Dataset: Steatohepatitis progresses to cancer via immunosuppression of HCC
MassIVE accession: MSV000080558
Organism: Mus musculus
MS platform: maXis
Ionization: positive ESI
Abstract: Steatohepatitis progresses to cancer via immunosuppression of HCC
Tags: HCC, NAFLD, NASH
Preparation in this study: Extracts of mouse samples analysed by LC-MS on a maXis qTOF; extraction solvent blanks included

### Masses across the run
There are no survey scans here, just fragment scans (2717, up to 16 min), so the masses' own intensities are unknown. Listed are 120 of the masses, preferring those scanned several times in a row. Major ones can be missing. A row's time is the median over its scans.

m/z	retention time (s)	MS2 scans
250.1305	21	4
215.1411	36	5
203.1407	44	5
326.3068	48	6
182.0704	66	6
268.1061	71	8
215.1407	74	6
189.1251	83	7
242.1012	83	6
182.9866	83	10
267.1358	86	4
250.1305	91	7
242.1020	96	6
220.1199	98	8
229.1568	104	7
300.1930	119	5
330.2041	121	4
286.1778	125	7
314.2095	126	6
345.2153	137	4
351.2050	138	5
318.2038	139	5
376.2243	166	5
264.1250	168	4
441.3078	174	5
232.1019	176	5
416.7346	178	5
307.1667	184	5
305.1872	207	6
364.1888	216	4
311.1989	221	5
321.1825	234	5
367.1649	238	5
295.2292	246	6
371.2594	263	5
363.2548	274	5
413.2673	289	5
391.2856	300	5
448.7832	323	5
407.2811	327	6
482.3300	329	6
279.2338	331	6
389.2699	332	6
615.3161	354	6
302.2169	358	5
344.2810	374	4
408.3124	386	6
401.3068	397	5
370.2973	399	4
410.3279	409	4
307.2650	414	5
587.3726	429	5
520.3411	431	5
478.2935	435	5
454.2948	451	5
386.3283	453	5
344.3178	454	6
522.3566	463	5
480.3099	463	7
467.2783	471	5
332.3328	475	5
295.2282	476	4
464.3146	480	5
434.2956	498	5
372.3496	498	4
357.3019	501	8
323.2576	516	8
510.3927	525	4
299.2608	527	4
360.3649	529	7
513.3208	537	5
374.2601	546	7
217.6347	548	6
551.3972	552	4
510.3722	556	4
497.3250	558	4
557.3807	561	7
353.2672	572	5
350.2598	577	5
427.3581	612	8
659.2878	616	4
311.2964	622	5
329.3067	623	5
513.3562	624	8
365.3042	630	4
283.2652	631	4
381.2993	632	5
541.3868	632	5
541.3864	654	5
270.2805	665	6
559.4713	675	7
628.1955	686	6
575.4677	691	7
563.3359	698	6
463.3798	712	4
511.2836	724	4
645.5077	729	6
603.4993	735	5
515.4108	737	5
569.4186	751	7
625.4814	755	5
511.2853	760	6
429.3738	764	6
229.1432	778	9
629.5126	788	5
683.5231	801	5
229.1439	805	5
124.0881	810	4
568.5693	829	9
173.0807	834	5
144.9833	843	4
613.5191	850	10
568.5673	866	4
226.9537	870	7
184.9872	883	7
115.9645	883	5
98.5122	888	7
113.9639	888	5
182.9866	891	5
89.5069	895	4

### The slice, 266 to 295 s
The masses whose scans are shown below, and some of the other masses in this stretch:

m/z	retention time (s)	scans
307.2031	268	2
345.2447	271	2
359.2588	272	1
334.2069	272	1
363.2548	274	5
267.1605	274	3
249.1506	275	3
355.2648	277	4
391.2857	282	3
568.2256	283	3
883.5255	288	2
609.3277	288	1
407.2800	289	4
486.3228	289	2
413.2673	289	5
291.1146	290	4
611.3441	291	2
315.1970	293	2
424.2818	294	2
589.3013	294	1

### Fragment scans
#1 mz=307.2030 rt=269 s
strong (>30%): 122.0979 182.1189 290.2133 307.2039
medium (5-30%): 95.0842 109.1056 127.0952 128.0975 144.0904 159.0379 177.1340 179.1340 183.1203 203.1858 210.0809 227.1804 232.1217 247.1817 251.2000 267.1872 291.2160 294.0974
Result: Tentative composition C17H27N2O3+. A better scan would help confirm this. Estimated probability 0.84.
Annotated peaks: 122.0979 = C8H12N+; 182.1189 = C10H16NO2+; 247.1817 = C15H23N2O+ (C2H4O2 lost); 251.2000 = C16H27O2+ (CN2O lost); 307.2039 = precursor

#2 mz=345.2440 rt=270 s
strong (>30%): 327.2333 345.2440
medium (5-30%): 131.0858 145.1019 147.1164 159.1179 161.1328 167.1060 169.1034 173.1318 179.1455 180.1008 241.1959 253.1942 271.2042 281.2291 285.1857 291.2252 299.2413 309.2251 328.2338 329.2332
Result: Ion formula C22H33O3+; adduct and structure open. Estimated probability 1.00.
Annotated peaks: 131.0858 = C10H11+; 145.1019 = C11H13+; 147.1164 = C11H15+; 159.1179 = C12H15+; 161.1328 = C12H17+; 169.1034 = C13H13+; 179.1455 = C12H19O+; 241.1959 = C18H25+; 253.1942 = C19H25+ (C3H8O3 lost); 281.2291 = C21H29+ (CH2O2 + H2O lost); 285.1857 = C19H25O2+ (C3H8O lost); 299.2413 = C21H31O+ (CH2O2 lost); 309.2251 = C22H29O+ (2 H2O lost); 327.2333 = C22H31O2+ (H2O lost); 345.2440 = precursor

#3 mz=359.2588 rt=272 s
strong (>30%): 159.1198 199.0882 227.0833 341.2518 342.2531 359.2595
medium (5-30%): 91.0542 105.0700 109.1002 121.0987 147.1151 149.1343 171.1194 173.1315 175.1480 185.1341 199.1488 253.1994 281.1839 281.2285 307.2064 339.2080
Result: Ion formula C23H35O3+; adduct and structure open.

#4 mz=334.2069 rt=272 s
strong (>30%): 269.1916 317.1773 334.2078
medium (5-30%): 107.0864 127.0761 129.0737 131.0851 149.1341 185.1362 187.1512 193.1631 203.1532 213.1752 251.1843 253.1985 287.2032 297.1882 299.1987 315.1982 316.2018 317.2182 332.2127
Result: Fragments with one fitting formula: 149.1341 C11H17+, 107.0864 C8H11+. No confident formula. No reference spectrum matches.

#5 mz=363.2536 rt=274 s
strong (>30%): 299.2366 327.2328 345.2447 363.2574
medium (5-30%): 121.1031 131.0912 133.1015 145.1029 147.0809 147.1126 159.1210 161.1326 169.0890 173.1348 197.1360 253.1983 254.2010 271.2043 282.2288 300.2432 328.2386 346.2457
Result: Ion C22H35O4+, likely [M+H]+ of C22H34O4; structure open. Estimated probability 0.81. Likely class: Steroids and steroid derivatives.
Ranked candidates: CC1C(=O)OC2CC3C4CCC5CC(O)C(O)CC5(C)C4CCC3(C)C21 as [M+H]+ 7%; Dinorhyocholic acid, CC(C(=O)O)C1CCC2C3C(O)C(O)C4CC(O)CCC4(C)C3CCC12C as [M+H-H2O]+ 7%; other 86%
Annotated peaks: 121.1031 = C9H13+; 133.1015 = C10H13+; 145.1029 = C11H13+; 147.0809 = C10H11O+; 161.1326 = C12H17+; 173.1348 = C13H17+; 253.1983 = C19H25+; 299.2366 = C21H31O+ (CH2O2 + H2O lost); 327.2328 = C22H31O2+ (2 H2O lost); 345.2447 = C22H33O3+ (H2O lost); 363.2574 = precursor

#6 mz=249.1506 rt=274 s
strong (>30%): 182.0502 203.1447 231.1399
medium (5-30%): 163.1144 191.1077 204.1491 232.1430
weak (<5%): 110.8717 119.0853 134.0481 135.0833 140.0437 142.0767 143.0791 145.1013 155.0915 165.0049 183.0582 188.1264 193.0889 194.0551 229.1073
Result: Ion formula C15H21O3+; adduct and structure open. Estimated probability 1.00.
Annotated peaks: 191.1077 = C12H15O2+ (C3H6O lost); 203.1447 = C14H19O+ (CH2O2 lost); 231.1399 = C15H19O2+ (H2O lost)

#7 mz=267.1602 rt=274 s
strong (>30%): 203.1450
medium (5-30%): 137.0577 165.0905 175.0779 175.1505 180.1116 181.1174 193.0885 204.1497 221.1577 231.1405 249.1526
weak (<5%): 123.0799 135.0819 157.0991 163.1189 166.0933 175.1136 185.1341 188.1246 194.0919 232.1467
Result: Ion formula C15H23O4+; adduct and structure open. Estimated probability 1.00.
Annotated peaks: 123.0799 = C8H11O+; 135.0819 = C9H11O+; 165.0905 = C10H13O2+; 175.1136 = C12H15O+ (C3H8O3 lost); 175.1505 = C13H19+ (C2H4O4 lost); 185.1341 = C14H17+; 193.0885 = C11H13O3+ (C4H10O lost); 203.1450 = C14H19O+ (CH2O2 + H2O lost); 231.1405 = C15H19O2+ (2 H2O lost)

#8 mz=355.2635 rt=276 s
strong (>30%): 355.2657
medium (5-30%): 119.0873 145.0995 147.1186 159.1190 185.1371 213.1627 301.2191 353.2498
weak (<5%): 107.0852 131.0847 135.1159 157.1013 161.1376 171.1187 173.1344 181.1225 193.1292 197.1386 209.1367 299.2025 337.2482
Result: Tentative composition C24H35O2+.

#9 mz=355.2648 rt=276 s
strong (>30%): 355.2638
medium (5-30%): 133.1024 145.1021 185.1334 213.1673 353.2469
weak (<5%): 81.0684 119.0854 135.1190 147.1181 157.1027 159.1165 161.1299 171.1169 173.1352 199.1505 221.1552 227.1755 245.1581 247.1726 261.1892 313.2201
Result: Ion C24H35O2+, likely [M+H-2H2O]+ of C24H38O4; structure open. Estimated probability 0.85.
Annotated peaks: 119.0854 = C9H11+; 133.1024 = C10H13+; 135.1190 = C10H15+; 145.1021 = C11H13+; 147.1181 = C11H15+; 157.1027 = C12H13+; 159.1165 = C12H15+; 171.1169 = C13H15+; 185.1334 = C14H17+; 199.1505 = C15H19+; 221.1552 = C14H21O2+; 247.1726 = C16H23O2+; 313.2201 = C21H29O2+ (C3H6 lost); 355.2638 = precursor

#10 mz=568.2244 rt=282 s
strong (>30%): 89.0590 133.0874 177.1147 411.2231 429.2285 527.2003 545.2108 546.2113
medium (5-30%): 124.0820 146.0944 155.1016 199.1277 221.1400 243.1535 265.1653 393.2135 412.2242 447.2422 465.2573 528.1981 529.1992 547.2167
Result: Fragments with one fitting formula: 89.0590 C4H9O2+. Commonly read as 89.0590 (polyethylene glycol unit), though other structures fit. No confident formula. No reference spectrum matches.

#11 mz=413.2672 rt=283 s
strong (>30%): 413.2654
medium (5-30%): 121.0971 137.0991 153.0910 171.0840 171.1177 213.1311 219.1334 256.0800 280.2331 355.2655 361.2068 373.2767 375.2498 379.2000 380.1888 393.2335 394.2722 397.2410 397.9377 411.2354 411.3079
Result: Tentative composition C24H38NaO4+. A better scan would help confirm this.

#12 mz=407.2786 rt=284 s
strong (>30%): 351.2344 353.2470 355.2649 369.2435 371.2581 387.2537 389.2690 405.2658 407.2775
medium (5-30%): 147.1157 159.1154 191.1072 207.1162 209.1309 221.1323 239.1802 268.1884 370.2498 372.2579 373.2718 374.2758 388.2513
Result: Ion C24H39O5+, likely [M+H]+ of C24H38O5; structure open.

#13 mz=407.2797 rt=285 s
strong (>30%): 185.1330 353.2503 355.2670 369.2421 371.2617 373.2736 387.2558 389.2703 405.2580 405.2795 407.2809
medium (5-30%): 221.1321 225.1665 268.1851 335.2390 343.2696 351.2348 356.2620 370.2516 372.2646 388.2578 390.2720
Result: Ion formula C24H39O5+; adduct and structure open. A better scan would help confirm this.

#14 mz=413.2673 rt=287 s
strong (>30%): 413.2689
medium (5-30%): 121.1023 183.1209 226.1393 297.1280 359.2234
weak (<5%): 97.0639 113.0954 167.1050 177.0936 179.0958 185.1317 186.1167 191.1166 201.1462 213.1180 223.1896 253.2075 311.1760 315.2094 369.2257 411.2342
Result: Tentative composition C24H38NaO4+. A better scan would help confirm this.

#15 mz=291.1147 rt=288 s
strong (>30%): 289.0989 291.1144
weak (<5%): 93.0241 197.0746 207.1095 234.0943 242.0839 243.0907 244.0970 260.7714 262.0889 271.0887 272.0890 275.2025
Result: Tentative composition C18H15N2O2+. A better scan would help confirm this.

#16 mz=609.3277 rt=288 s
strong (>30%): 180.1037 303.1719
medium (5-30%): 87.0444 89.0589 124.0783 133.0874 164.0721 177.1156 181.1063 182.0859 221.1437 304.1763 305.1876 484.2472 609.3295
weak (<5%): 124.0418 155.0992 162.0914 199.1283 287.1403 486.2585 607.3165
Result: Ion C33H45N4O7+, likely [M+H]+ of C33H44N4O7; structure open. Estimated probability 0.82. Likely class: Tetrapyrroles and derivatives.
Annotated peaks: 87.0444 = C4H7O2+; 164.0721 = C9H10NO2+; 180.1037 = C10H14NO2+; 287.1403 = C16H19N2O3+; 303.1719 = C17H23N2O3+; 305.1876 = C17H25N2O3+; 609.3295 = precursor

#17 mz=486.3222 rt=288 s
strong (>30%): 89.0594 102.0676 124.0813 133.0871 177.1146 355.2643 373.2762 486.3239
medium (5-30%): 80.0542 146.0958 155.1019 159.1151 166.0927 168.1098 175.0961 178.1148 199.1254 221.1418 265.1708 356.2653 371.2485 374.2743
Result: Tentative composition C29H44NO5+. A better scan would help confirm this. Estimated probability 0.90.
Annotated peaks: 146.0958 = C10H12N+; 175.0961 = C8H15O4+; 355.2643 = C24H35O2+; 373.2762 = C24H37O3+; 374.2743 = C23H36NO3+; 486.3239 = precursor

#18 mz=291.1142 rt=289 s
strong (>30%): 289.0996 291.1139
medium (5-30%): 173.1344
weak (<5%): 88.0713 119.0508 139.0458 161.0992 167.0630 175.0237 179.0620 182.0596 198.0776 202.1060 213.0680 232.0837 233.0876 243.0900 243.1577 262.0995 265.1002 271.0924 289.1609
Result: Tentative composition C18H15N2O2+. A better scan would help confirm this.

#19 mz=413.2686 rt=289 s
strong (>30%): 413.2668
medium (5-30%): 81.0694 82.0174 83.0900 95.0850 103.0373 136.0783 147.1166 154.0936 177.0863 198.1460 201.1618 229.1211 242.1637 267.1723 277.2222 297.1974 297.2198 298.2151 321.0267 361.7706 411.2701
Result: Tentative composition C24H38NaO4+. A better scan would help confirm this.

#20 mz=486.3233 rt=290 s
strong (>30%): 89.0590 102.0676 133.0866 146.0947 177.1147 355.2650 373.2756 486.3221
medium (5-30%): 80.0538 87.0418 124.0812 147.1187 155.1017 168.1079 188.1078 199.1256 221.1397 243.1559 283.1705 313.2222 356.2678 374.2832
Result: Ion formula C29H44NO5+; adduct and structure open. A better scan would help confirm this. Estimated probability 0.90.
Annotated peaks: 147.1187 = C11H15+; 188.1078 = C12H14NO+; 283.1705 = C19H23O2+; 355.2650 = C24H35O2+; 373.2756 = C24H37O3+; 486.3221 = precursor

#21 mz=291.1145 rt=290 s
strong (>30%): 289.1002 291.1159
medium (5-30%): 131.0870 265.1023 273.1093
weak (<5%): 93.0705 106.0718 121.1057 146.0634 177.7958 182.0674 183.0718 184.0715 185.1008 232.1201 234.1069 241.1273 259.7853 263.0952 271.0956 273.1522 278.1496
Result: Tentative composition C18H15N2O2+. A better scan would help confirm this.

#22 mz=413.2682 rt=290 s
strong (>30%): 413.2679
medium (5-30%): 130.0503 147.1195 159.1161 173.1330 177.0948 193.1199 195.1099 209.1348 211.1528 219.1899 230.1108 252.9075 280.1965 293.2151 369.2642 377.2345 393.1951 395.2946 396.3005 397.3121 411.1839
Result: Tentative composition C24H38NaO4+. A better scan would help confirm this.

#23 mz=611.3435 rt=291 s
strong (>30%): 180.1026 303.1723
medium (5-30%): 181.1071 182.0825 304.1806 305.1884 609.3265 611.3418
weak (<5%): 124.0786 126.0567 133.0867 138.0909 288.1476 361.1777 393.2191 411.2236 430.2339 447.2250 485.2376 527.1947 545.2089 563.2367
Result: Ion C33H47N4O7+, likely [M+H]+ of C33H46N4O7; structure open. Estimated probability 0.81. Likely class: Tetrapyrroles and derivatives.
Annotated peaks: 180.1026 = C10H14NO2+; 182.0825 = C9H12NO3+; 303.1723 = C17H23N2O3+; 304.1806 = C20H22N3+; 305.1884 = C17H25N2O3+; 611.3418 = precursor

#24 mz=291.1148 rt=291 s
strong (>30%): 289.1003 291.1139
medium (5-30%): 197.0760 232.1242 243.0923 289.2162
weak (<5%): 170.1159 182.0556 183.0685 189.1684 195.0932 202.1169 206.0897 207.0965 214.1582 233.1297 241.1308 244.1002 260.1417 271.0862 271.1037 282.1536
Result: Tentative composition C18H15N2O2+. A better scan would help confirm this. Much of the strong signal is not assigned to this ion.

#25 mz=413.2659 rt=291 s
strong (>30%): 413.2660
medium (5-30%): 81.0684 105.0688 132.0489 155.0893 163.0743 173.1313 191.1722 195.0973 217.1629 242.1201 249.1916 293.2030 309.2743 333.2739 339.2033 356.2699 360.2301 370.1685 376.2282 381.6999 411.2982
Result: Tentative composition C24H38NaO4+. A better scan would help confirm this.

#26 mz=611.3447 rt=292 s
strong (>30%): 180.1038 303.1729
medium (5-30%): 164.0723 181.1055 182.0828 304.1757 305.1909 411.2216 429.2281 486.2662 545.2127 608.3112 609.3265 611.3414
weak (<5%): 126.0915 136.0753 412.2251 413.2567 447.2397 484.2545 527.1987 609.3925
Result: Tentative composition C33H47N4O7+. A better scan would help confirm this. Estimated probability 0.72.
Annotated peaks: 164.0723 = C9H10NO2+; 180.1038 = C10H14NO2+; 182.0828 = C9H12NO3+; 303.1729 = C17H23N2O3+; 305.1909 = C22H25O+; 411.2216 = C25H31O5+; 429.2281 = C25H33O6+; 484.2545 = C31H34NO4+; 611.3414 = precursor

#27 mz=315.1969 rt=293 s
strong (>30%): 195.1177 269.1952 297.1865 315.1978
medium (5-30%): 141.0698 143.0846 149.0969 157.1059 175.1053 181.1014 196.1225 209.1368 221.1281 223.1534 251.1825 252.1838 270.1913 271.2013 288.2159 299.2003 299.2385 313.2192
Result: Ion formula C20H27O3+; adduct and structure open.

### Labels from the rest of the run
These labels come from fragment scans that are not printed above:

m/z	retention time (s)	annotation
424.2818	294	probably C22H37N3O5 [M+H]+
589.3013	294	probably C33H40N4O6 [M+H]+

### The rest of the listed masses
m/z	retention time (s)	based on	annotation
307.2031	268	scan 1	tentatively C17H27N2O3+
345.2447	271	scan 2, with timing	probably [M+H-H2O]+ of the molecule that gives 363.2548 (C22H34O4)
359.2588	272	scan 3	probably C23H35O3+
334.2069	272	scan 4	unknown
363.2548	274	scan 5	probably C22H34O4 [M+H]+
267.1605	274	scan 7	C15H23O4+
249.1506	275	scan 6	C15H21O3+
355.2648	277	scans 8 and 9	probably C24H38O4 [M+H-2H2O]+
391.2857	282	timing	probably [M+H]+ of the molecule that gives 355.2648 (C24H38O4)
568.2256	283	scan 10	unknown
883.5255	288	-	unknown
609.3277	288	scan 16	probably C33H44N4O7 [M+H]+
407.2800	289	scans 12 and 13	probably C24H38O5 [M+H]+
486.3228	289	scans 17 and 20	tentatively C29H44NO5+
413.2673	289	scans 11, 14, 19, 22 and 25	tentatively C24H38NaO4+
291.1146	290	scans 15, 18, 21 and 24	tentatively C18H15N2O2+
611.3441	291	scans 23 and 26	probably C33H46N4O7 [M+H]+
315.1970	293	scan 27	probably C20H27O3+

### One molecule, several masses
- At 274 s, 2 masses probably come from one molecule, C22H34O4: 363.2548 [M+H]+ and 345.2447 [M+H-H2O]+.
- At 277 s, 2 masses probably come from one molecule, C24H38O4: 355.2648 [M+H-2H2O]+ and 391.2857 [M+H]+.